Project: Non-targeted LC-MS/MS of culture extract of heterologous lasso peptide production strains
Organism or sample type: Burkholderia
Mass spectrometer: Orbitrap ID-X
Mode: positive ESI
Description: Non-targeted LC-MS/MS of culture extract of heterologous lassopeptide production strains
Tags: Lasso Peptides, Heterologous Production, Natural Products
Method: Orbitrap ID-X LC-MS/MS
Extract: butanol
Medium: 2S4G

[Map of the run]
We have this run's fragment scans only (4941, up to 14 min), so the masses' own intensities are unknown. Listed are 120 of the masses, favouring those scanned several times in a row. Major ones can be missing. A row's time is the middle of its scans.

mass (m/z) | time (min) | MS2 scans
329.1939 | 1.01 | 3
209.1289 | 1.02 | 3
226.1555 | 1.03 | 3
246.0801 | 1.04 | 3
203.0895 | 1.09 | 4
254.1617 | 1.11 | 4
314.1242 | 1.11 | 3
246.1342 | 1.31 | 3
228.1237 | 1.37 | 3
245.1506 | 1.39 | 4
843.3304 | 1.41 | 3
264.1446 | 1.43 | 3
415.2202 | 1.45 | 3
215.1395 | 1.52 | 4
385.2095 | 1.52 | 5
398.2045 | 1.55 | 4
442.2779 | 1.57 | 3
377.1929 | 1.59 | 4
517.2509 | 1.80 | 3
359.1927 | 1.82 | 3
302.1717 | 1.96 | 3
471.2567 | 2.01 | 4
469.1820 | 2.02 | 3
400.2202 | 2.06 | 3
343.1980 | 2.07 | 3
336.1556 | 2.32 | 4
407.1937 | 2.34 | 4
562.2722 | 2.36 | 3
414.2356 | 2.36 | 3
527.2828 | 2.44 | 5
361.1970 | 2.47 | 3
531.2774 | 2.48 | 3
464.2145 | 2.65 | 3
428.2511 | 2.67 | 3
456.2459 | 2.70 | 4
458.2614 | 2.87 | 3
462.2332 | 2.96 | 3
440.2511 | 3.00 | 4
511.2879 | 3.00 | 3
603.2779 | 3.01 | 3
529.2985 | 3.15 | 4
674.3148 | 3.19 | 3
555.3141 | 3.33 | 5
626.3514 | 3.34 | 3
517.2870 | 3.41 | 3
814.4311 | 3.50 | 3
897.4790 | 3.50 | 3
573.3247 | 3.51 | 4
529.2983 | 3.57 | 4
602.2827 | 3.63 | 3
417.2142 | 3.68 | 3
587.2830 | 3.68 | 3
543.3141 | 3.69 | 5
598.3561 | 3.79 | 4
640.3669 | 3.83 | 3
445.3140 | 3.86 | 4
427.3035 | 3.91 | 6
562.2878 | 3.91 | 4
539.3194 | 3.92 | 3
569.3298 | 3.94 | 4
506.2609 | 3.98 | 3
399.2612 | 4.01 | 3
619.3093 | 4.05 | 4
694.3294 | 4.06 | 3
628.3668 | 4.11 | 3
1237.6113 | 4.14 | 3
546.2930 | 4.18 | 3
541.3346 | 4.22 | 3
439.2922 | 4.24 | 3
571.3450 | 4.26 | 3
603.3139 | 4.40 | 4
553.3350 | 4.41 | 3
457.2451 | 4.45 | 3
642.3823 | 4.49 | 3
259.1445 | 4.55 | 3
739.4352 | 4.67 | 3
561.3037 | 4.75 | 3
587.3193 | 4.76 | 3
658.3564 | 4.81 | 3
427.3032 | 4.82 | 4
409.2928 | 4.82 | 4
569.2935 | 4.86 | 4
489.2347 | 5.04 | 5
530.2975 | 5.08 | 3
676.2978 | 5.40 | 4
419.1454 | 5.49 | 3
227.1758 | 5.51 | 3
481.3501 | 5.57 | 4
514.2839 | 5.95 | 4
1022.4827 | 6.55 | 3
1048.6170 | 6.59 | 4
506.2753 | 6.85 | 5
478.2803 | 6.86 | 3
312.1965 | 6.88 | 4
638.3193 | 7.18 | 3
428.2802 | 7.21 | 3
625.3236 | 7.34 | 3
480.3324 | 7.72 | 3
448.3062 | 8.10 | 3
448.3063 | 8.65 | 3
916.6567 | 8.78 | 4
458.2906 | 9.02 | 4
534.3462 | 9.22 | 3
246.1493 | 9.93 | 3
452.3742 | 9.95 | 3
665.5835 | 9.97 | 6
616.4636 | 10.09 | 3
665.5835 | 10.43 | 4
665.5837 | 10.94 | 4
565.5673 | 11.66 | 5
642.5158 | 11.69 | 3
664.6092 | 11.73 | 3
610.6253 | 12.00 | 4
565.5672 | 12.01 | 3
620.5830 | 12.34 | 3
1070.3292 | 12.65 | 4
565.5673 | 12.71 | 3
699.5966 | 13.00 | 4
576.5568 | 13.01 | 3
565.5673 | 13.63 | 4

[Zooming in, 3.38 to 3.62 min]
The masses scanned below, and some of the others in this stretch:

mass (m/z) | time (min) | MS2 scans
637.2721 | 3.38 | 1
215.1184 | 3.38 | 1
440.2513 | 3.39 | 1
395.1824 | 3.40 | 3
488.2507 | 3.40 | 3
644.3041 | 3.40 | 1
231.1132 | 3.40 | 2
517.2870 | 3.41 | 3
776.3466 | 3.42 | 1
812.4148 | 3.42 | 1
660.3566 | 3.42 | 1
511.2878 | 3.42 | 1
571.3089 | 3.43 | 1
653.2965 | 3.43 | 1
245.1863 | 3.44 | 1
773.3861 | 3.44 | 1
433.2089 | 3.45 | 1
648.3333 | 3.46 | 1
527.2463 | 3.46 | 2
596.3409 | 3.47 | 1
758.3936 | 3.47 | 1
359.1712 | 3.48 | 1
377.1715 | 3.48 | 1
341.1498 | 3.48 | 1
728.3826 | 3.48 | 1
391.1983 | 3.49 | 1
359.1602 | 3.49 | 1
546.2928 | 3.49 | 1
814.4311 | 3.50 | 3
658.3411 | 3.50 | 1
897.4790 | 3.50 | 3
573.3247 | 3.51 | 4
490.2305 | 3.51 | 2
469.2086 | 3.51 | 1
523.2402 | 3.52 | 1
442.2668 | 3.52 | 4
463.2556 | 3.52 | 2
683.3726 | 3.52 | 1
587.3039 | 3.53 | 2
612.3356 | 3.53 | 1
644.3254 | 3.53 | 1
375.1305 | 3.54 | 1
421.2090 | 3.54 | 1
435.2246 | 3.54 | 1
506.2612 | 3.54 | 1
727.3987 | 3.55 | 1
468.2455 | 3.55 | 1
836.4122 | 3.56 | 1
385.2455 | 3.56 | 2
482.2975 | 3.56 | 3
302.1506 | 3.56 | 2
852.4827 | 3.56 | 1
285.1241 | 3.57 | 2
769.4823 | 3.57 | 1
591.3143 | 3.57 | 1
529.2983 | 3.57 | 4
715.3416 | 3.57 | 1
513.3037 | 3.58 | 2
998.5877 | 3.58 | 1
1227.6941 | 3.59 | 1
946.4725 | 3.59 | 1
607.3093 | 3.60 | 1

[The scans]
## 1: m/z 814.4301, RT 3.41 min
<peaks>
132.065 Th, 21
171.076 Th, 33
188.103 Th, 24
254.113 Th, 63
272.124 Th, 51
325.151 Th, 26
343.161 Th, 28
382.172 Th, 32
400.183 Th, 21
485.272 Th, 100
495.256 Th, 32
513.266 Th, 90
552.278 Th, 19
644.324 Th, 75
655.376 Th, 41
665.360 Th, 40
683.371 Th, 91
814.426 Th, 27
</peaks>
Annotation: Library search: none. No confident formula. By mass alone: 171.076 C7H11N2O3+, 132.065 C5H10NO3+.

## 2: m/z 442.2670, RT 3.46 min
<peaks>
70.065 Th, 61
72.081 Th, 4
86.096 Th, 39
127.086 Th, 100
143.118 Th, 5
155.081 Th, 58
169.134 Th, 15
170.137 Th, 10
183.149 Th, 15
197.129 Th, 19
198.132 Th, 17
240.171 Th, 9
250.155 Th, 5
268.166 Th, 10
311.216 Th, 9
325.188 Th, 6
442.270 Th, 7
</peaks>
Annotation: Tentatively CC(C)CC(N)C(=O)N1CCCC1C(=O)NCC(=O)NC(C(=O)NCC(=O)O)C(C)C or a related isomer (C20H35N5O6, [M+H]+). (p = 0.50). Likely class: Polypeptides.
Peak assignments:
- 70.065 = C4H8N+
- 72.081 = C4H10N+
- 86.096 = C5H12N+
- 127.086 = C6H11N2O+
- 143.118 = C7H15N2O+
- 155.081 = C7H11N2O2+
- 169.134 = C9H17N2O+
- 183.149 = C10H19N2O+
- 197.129 = C10H17N2O2+
- 240.171 = C12H22N3O2+
- 250.155 = C13H20N3O2+
- 268.166 = C13H22N3O3+
- 325.188 = C15H25N4O4+
- 442.270 = precursor

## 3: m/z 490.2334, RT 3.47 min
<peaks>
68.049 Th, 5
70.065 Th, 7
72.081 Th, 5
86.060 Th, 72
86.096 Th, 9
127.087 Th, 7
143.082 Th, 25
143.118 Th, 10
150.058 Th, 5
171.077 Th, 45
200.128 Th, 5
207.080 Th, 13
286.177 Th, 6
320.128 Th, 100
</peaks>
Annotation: Tentative composition C20H36N5O7S+. (p = 0.57).
Peak assignments:
- 68.049 = C4H6N+
- 70.065 = C4H8N+
- 72.081 = C4H10N+
- 86.060 = C4H8NO+
- 86.096 = C5H12N+
- 127.087 = C6H11N2O+
- 143.082 = C6H11N2O2+
- 143.118 = C7H15N2O+
- 150.058 = C5H12NO2S+
- 171.077 = C7H11N2O3+
- 200.128 = C10H18NO3+
- 286.177 = C13H24N3O4+
- 320.128 = C12H22N3O5S+

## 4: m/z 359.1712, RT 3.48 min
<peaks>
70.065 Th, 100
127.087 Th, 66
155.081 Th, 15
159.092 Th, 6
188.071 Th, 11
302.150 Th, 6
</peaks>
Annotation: [M+H]+ of C18H22N4O4; probably NCC(=O)N1CCCC1C(=O)NC(Cc1c[nH]c2ccccc12)C(=O)O or a near isomer. (p = 0.74). Likely class: Carboxylic acids and derivatives.
Peak assignments:
- 70.065 = C4H8N+
- 127.087 = C6H11N2O+
- 155.081 = C7H11N2O2+
- 159.092 = C10H11N2+
- 188.071 = C11H10NO2+
- 302.150 = C16H20N3O3+ (loss of C2H3NO)

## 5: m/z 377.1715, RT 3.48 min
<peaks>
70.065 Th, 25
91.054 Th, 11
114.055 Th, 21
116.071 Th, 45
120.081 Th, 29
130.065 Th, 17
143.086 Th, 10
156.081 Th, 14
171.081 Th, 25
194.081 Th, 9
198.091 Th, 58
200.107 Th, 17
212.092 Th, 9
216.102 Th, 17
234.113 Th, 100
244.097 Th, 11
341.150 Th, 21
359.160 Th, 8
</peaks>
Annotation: C19H25N2O6+; most likely C19H24N2O6 as [M+H]+. No structure assigned. (p = 0.86).
Peak assignments:
- 70.065 = C4H8N+
- 91.054 = C7H7+
- 114.055 = C5H8NO2+
- 116.071 = C5H10NO2+
- 120.081 = C8H10N+
- 130.065 = C9H8N+
- 143.086 = C11H11+
- 156.081 = C11H10N+
- 171.081 = C12H11O+
- 194.081 = C10H12NO3+
- 198.091 = C13H12NO+
- 200.107 = C13H14NO+
- 212.092 = C10H14NO4+
- 216.102 = C13H14NO2+
- 234.113 = C13H16NO3+
- 244.097 = C14H14NO3+
- 341.150 = C19H21N2O4+ (loss of 2 H2O)
- 359.160 = C19H23N2O5+ (loss of H2O)

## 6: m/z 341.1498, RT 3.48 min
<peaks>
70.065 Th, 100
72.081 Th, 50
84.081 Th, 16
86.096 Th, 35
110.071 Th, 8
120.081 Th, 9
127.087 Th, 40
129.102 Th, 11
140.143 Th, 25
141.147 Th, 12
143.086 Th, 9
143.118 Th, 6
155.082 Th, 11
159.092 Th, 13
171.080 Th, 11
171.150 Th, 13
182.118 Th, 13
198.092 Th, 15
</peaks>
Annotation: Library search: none. Formula candidates: C19H21N2O4+, score 0.82. Top candidate: [M+H]+ of C19H20N2O4. Under C19H21N2O4+: fragment formulas: 198.092 C13H12NO+, 182.118 C10H16NO2+, 171.080 C12H11O+, 159.092 C10H11N2+, 155.082 C7H11N2O2+, 143.118 C7H15N2O+, 143.086 C11H11+, 129.102 C6H13N2O+, 127.087 C6H11N2O+, 120.081 C8H10N+, 86.096 C5H12N+, 84.081 C5H10N+, 72.081 C4H10N+, 70.065 C4H8N+.

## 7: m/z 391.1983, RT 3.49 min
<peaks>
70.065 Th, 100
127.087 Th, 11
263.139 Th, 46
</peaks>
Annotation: C19H27N4O5+; most likely C19H26N4O5 as [M+H]+. No structure assigned. (p = 1.00). Likely class: Polypeptides.
Peak assignments:
- 70.065 = C4H8N+
- 127.087 = C6H11N2O+
- 263.139 = C14H19N2O3+
Ranked candidates for C19H26N4O5 [M+H]+:
- CC(N)C(=O)NCC(=O)N1CCCC1C(=O)NC(Cc1ccccc1)C(=O)O (in silico) (0.20)
- not listed (0.80)

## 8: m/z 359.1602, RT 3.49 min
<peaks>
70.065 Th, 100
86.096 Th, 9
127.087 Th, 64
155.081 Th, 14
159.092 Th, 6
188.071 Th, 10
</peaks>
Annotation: Appears at about the same time as scan 5, and the two masses fit one molecule, C19H24N2O6, as [M+H]+ there and [M+H-H2O]+ here. The ion is then C19H23N2O5+.
Peak assignments:
- 70.065 = C4H8N+
- 86.096 = C5H12N+
- 127.087 = C6H11N2O+
- 155.081 = C7H11N2O2+
- 159.092 = C10H11N2+
- 188.071 = C11H10NO2+

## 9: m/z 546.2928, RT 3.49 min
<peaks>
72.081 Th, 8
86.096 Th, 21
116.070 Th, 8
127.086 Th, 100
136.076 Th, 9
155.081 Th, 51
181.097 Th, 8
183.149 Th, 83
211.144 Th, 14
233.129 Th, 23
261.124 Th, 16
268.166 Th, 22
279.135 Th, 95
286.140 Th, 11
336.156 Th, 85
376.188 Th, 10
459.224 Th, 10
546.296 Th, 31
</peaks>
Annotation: C27H40N5O7+; most likely C27H39N5O7 as [M+H]+. No structure assigned. (p = 1.00). Likely class: Polypeptides.
Peak assignments:
- 72.081 = C4H10N+
- 86.096 = C5H12N+
- 116.070 = C5H10NO2+
- 127.086 = C6H11N2O+
- 136.076 = C8H10NO+
- 155.081 = C7H11N2O2+
- 181.097 = C9H13N2O2+
- 183.149 = C10H19N2O+
- 211.144 = C11H19N2O2+
- 233.129 = C13H17N2O2+
- 261.124 = C14H17N2O3+
- 268.166 = C13H22N3O3+
- 279.135 = C14H19N2O4+
- 286.140 = C12H20N3O5+
- 336.156 = C16H22N3O5+
- 376.188 = C19H26N3O5+
- 459.224 = C23H31N4O6+ (loss of C4H9NO)
- 546.296 = precursor
Ranked candidates for C27H39N5O7 [M+H]+:
- CCC(C)C(NC(=O)C1CCCN1)C(=O)NCC(=O)N1CCCC1C(=O)NC(Cc1ccc(O)cc1)C(=O)O (in silico) (0.07)
- CC(C)CC(NC(=O)C1CCCN1)C(=O)NCC(=O)N1CCCC1C(=O)NC(Cc1ccc(O)cc1)C(=O)O (in silico) (0.03)
- not listed (0.90)

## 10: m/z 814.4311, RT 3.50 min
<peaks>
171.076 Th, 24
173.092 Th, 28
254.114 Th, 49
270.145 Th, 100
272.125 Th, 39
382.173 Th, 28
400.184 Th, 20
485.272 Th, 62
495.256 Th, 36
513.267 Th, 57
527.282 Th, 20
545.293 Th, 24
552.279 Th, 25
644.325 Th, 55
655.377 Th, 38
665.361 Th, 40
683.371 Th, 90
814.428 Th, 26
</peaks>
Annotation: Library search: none. No confident formula. By mass alone: 173.092 C7H13N2O3+, 171.076 C7H11N2O3+.

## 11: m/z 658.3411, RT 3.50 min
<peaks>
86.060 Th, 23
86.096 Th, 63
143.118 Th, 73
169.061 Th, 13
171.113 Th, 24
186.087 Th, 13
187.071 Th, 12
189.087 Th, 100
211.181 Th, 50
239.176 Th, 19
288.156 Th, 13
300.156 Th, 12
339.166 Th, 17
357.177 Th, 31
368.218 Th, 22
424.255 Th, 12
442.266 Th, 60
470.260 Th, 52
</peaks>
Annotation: C28H48N7O11+; most likely C28H47N7O11 as [M+H]+. No structure assigned. (p = 0.95).
Peak assignments:
- 86.060 = C4H8NO+
- 86.096 = C5H12N+
- 143.118 = C7H15N2O+
- 169.061 = C7H9N2O3+
- 171.113 = C8H15N2O2+
- 186.087 = C7H12N3O3+
- 187.071 = C7H11N2O4+
- 189.087 = C7H13N2O4+
- 211.181 = C12H23N2O+
- 239.176 = C13H23N2O2+
- 288.156 = C12H22N3O5+
- 300.156 = C13H22N3O5+
- 368.218 = C18H30N3O5+

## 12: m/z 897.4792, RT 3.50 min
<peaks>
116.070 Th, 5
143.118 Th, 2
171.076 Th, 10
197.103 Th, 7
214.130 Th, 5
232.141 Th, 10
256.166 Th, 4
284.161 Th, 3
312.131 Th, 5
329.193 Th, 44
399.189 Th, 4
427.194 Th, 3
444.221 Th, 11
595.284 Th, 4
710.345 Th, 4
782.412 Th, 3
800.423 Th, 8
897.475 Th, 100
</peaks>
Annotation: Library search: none. No confident formula. By mass alone: 171.076 C7H11N2O3+, 143.118 C7H15N2O+, 116.070 C5H10NO2+.

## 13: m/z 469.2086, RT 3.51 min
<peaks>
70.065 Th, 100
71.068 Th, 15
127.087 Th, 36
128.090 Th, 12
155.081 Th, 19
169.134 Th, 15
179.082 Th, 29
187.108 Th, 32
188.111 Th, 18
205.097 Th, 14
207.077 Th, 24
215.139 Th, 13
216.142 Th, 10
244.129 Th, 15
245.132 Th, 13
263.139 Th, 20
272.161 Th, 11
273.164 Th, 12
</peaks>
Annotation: Tentative composition C24H29N4O6+. (p = 0.76).
Peak assignments:
- 70.065 = C4H8N+
- 127.087 = C6H11N2O+
- 155.081 = C7H11N2O2+
- 169.134 = C9H17N2O+
- 179.082 = C9H11N2O2+
- 187.108 = C8H15N2O3+
- 205.097 = C11H13N2O2+
- 207.077 = C10H11N2O3+
- 215.139 = C10H19N2O3+
- 244.129 = C10H18N3O4+
- 245.132 = C19H17+
- 263.139 = C14H19N2O3+
- 272.161 = C12H22N3O4+
- 273.164 = C21H21+

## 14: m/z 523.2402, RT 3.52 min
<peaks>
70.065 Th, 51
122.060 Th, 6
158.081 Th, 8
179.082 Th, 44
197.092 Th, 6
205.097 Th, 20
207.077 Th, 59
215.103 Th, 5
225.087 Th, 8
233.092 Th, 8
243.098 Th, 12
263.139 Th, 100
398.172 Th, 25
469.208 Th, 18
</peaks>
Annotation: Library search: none. Formula candidates: C24H35N4O9+, score 0.26. Neutral losses: 3 H2O to 469.208. By mass alone: 158.081 C7H12NO3+, 122.060 C7H8NO+, 70.065 C4H8N+. Commonly read as 70.065 (proline immonium), though other structures fit.

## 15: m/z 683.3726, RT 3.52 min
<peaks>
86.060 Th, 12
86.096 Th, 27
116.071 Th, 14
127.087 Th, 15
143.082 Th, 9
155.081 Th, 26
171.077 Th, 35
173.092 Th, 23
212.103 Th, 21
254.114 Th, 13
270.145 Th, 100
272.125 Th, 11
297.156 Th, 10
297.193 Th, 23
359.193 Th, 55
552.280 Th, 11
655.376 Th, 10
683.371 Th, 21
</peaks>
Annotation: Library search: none. Formula candidates: C29H55N4O14+, score 0.57. Top candidate: [M+H]+ of C29H54N4O14. Under C29H55N4O14+: assigned ions: 655.376 C28H55N4O13+, 552.280 C28H42NO10+, 297.193 C14H25N4O3+, 297.156 C13H21N4O4+, 272.125 C11H18N3O5+, 270.145 C12H20N3O4+, 254.114 C11H16N3O4+, 212.103 C9H14N3O3+, 173.092 C7H13N2O3+, 171.077 C7H11N2O3+, 155.081 C7H11N2O2+, 143.082 C6H11N2O2+, 127.087 C6H11N2O+, 116.071 C5H10NO2+, 86.096 C5H12N+, 86.060 C4H8NO+.

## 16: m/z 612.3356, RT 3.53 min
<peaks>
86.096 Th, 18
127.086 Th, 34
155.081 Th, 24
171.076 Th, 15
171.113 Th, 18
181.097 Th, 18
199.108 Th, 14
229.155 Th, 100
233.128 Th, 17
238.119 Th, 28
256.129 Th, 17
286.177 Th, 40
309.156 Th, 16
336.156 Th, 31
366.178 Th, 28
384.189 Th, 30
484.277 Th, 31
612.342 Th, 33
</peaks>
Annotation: Tentative composition C27H46N7O9+. (p = 0.77).
Peak assignments:
- 86.096 = C5H12N+
- 127.086 = C6H11N2O+
- 155.081 = C7H11N2O2+
- 171.076 = C7H11N2O3+
- 171.113 = C8H15N2O2+
- 181.097 = C9H13N2O2+
- 199.108 = C9H15N2O3+
- 229.155 = C11H21N2O3+
- 233.128 = C13H17N2O2+
- 238.119 = C11H16N3O3+
- 256.129 = C11H18N3O4+
- 309.156 = C14H21N4O4+
- 336.156 = C16H22N3O5+
- 384.189 = C16H26N5O6+
- 484.277 = C22H38N5O7+
- 612.342 = precursor

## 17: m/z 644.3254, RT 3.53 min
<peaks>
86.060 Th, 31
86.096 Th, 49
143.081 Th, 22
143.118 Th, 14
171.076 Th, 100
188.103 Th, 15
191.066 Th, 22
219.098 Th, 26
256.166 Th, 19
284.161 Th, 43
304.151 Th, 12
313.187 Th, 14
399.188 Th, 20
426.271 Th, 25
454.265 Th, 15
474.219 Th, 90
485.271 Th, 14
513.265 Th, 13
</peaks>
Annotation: C27H46N7O11+; most likely C27H45N7O11 as [M+H]+. No structure assigned. (p = 0.98).
Peak assignments:
- 86.060 = C4H8NO+
- 86.096 = C5H12N+
- 143.081 = C6H11N2O2+
- 143.118 = C7H15N2O+
- 171.076 = C7H11N2O3+
- 188.103 = C7H14N3O3+
- 191.066 = C6H11N2O5+
- 219.098 = C8H15N2O5+
- 256.166 = C12H22N3O3+
- 284.161 = C13H22N3O4+
- 304.151 = C12H22N3O6+
- 474.219 = C19H32N5O9+
- 513.265 = C22H37N6O8+

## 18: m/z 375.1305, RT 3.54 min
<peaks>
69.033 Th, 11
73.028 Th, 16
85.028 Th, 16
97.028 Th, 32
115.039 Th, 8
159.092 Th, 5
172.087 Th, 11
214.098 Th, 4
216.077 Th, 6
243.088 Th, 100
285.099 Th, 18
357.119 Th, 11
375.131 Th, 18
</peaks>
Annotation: C17H19N4O6+; most likely C17H18N4O6 as [M+H]+. No structure assigned. (p = 0.98). Likely class: Pteridines and derivatives.
Peak assignments:
- 69.033 = C4H5O+
- 73.028 = C3H5O2+
- 85.028 = C4H5O2+
- 97.028 = C5H5O2+
- 115.039 = C5H7O3+
- 159.092 = C10H11N2+
- 172.087 = C10H10N3+
- 214.098 = C12H12N3O+
- 216.077 = C11H10N3O2+
- 243.088 = C12H11N4O2+
- 285.099 = C14H13N4O3+ (loss of C3H6O3)
- 357.119 = C17H17N4O5+ (loss of H2O)
- 375.131 = precursor

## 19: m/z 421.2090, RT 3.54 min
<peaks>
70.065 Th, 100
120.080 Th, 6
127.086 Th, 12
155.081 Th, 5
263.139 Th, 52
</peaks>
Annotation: C20H29N4O6+; most likely C20H28N4O6 as [M+H]+. No structure assigned. (p = 1.00). Likely class: Polypeptides.
Peak assignments:
- 70.065 = C4H8N+
- 120.080 = C8H10N+
- 127.086 = C6H11N2O+
- 155.081 = C7H11N2O2+
- 263.139 = C14H19N2O3+
Ranked candidates for C20H28N4O6 [M+H]+:
- CC(O)C(N)C(=O)NCC(=O)N1CCCC1C(=O)NC(Cc1ccccc1)C(=O)O (in silico) (0.17)
- not listed (0.83)

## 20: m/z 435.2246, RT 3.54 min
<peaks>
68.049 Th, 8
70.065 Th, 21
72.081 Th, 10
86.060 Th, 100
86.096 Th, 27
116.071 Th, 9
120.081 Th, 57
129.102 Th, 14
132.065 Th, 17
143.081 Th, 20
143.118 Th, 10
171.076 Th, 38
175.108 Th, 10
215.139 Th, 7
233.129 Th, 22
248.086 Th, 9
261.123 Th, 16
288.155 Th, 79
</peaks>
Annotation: C21H31N4O6+; most likely C21H30N4O6 as [M+H]+. No structure assigned. (p = 0.97). Likely class: Carboxylic acids and derivatives.
Peak assignments:
- 68.049 = C4H6N+
- 70.065 = C4H8N+
- 72.081 = C4H10N+
- 86.060 = C4H8NO+
- 86.096 = C5H12N+
- 116.071 = C5H10NO2+
- 120.081 = C8H10N+
- 129.102 = C6H13N2O+
- 132.065 = C5H10NO3+
- 143.081 = C6H11N2O2+
- 143.118 = C7H15N2O+
- 171.076 = C7H11N2O3+
- 175.108 = C7H15N2O3+
- 215.139 = C10H19N2O3+
- 233.129 = C13H17N2O2+
- 261.123 = C14H17N2O3+
- 288.155 = C12H22N3O5+

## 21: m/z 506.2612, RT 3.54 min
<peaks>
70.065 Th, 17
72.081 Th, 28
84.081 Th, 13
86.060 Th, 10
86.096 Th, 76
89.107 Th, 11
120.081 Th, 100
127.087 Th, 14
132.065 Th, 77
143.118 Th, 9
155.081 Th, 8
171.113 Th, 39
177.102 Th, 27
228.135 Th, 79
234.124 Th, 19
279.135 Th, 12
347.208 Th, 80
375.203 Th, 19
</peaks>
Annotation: Composition C24H36N5O7+; not identified further. Another ion of the same compound would help confirm this. (p = 0.92).
Peak assignments:
- 70.065 = C4H8N+
- 72.081 = C4H10N+
- 84.081 = C5H10N+
- 86.060 = C4H8NO+
- 86.096 = C5H12N+
- 89.107 = C4H13N2+
- 120.081 = C8H10N+
- 127.087 = C6H11N2O+
- 132.065 = C5H10NO3+
- 143.118 = C7H15N2O+
- 155.081 = C7H11N2O2+
- 171.113 = C8H15N2O2+
- 177.102 = C10H13N2O+
- 228.135 = C10H18N3O3+
- 234.124 = C12H16N3O2+
- 279.135 = C14H19N2O4+
- 347.208 = C18H27N4O3+
- 375.203 = C19H27N4O4+

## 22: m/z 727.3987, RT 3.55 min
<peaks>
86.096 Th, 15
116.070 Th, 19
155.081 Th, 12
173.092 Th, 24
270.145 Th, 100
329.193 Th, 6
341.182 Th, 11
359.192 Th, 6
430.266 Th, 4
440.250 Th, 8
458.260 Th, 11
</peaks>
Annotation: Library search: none. No confident formula. By mass alone: 173.092 C7H13N2O3+, 155.081 C7H11N2O2+, 116.070 C5H10NO2+, 86.096 C5H12N+. Commonly read as 86.096 (leucine or isoleucine immonium), though other structures fit.

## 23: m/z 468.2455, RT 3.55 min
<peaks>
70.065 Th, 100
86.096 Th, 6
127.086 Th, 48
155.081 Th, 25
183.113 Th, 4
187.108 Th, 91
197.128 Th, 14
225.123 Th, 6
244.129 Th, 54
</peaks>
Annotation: Composition C21H34N5O7+; not identified further. (p = 0.99). Likely class: Polypeptides.
Peak assignments:
- 70.065 = C4H8N+
- 86.096 = C5H12N+
- 127.086 = C6H11N2O+
- 155.081 = C7H11N2O2+
- 183.113 = C9H15N2O2+
- 187.108 = C8H15N2O3+
- 197.128 = C10H17N2O2+
- 225.123 = C11H17N2O3+
- 244.129 = C10H18N3O4+

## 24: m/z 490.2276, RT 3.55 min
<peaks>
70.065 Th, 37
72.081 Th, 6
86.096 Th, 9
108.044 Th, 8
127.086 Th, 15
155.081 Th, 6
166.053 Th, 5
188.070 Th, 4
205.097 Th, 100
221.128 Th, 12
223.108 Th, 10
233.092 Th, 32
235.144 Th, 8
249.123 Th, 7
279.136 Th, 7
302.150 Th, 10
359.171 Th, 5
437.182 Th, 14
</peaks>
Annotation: C21H33N5NaO7+; most likely C21H33N5O7 as [M+Na]+. No structure assigned. (p = 0.92). Likely class: Polypeptides. Another ion of the same compound would help confirm this.
Peak assignments:
- 70.065 = C4H8N+
- 72.081 = C4H10N+
- 86.096 = C5H12N+
- 108.044 = C6H6NO+
- 127.086 = C6H11N2O+
- 155.081 = C7H11N2O2+
- 188.070 = C11H10NO2+
- 205.097 = C11H13N2O2+
- 221.128 = C12H17N2O2+
- 223.108 = C11H15N2O3+
- 233.092 = C12H13N2O3+
- 235.144 = C13H19N2O2+
- 249.123 = C13H17N2O3+
- 279.136 = C17H20NaO2+
- 302.150 = C16H20N3O3+

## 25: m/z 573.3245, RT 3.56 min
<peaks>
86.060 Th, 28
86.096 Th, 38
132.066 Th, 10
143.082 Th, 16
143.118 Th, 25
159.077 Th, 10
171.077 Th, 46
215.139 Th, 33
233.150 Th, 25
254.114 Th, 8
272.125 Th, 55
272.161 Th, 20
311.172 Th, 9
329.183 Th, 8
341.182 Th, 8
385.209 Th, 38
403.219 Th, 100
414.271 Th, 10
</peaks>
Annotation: C25H45N6O9+; most likely C25H44N6O9 as [M+H]+. No structure assigned. (p = 0.99). Likely class: Carboxylic acids and derivatives.
Peak assignments:
- 86.060 = C4H8NO+
- 86.096 = C5H12N+
- 132.066 = C5H10NO3+
- 143.082 = C6H11N2O2+
- 143.118 = C7H15N2O+
- 159.077 = C6H11N2O3+
- 171.077 = C7H11N2O3+
- 215.139 = C10H19N2O3+
- 233.150 = C10H21N2O4+
- 254.114 = C11H16N3O4+
- 272.125 = C11H18N3O5+
- 272.161 = C12H22N3O4+
- 311.172 = C14H23N4O4+
- 329.183 = C14H25N4O5+
- 385.209 = C17H29N4O6+
- 403.219 = C17H31N4O7+

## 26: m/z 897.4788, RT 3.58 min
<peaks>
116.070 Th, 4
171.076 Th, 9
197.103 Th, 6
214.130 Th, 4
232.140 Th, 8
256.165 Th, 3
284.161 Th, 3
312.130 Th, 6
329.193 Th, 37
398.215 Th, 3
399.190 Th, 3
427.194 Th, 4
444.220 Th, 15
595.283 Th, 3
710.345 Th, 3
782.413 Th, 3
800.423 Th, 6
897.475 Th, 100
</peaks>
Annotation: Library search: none. No confident formula. By mass alone: 171.076 C7H11N2O3+, 116.070 C5H10NO2+.

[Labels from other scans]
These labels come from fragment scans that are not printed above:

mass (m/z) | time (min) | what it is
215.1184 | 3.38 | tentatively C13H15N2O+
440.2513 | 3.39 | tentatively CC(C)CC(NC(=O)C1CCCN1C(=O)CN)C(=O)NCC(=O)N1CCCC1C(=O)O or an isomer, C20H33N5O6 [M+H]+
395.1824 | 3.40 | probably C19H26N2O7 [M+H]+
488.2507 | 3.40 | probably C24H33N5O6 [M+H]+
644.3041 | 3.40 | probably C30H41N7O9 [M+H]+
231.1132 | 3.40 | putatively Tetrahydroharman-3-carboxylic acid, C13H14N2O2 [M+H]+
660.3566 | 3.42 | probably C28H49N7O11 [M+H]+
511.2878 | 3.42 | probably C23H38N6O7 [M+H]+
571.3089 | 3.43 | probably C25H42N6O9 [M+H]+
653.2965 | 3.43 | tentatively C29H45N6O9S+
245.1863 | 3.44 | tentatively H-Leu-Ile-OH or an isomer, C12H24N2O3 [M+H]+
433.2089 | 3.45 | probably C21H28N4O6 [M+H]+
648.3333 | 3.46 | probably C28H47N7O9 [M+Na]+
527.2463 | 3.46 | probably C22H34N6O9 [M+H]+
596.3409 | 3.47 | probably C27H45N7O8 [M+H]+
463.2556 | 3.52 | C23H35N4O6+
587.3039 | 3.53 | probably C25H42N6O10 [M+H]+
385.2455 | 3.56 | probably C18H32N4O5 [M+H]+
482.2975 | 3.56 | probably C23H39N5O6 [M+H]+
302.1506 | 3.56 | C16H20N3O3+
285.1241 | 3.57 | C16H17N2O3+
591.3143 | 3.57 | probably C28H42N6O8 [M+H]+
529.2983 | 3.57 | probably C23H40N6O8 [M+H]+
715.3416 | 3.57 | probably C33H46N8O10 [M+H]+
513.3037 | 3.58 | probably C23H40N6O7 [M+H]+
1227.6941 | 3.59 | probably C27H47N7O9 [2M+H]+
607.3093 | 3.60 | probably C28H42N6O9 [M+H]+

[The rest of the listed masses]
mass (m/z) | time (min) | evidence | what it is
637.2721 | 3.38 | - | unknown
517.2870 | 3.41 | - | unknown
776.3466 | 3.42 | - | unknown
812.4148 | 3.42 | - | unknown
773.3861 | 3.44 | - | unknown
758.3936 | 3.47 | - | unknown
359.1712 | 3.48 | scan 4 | likely NCC(=O)N1CCCC1C(=O)NC(Cc1c[nH]c2ccccc12)C(=O)O or an isomer, C18H22N4O4 [M+H]+
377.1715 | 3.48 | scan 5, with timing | probably [M+H-H2O]+ of the molecule that gives 395.1824 (C19H26N2O7)
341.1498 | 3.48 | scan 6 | unknown
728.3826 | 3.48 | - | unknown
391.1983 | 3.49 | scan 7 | probably C19H26N4O5 [M+H]+
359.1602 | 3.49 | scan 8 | tentatively C19H23N2O5+
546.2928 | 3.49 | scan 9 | probably C27H39N5O7 [M+H]+
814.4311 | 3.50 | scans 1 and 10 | unknown
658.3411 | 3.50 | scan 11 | probably C28H47N7O11 [M+H]+
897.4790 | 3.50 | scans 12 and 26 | unknown
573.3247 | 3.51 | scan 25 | probably C25H44N6O9 [M+H]+
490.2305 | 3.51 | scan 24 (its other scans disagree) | probably C21H33N5O7 [M+Na]+
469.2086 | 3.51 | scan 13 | tentatively C24H29N4O6+
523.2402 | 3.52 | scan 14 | unknown
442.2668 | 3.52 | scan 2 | tentatively CC(C)CC(N)C(=O)N1CCCC1C(=O)NCC(=O)NC(C(=O)NCC(=O)O)C(C)C or an isomer, C20H35N5O6 [M+H]+
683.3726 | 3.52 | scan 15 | unknown
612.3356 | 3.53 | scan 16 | tentatively C27H46N7O9+
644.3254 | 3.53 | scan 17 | probably C27H45N7O11 [M+H]+
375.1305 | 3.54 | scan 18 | probably C17H18N4O6 [M+H]+
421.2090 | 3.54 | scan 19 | probably C20H28N4O6 [M+H]+
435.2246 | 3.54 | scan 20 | probably C21H30N4O6 [M+H]+
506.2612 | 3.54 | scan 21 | probably C24H36N5O7+
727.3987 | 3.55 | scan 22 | unknown
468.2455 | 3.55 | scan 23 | C21H34N5O7+
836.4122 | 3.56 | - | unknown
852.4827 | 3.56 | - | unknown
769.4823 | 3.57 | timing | probably [2M+H]+ of the molecule that gives 385.2455 (C18H32N4O5)
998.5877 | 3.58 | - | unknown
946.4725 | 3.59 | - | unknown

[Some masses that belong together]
- At 3.40 min, 2 masses probably come from one molecule, C19H26N2O7: 395.1824 [M+H]+ and 377.1715 [M+H-H2O]+.
- At 3.56 min, 2 masses probably come from one molecule, C18H32N4O5: 385.2455 [M+H]+ and 769.4823 [2M+H]+.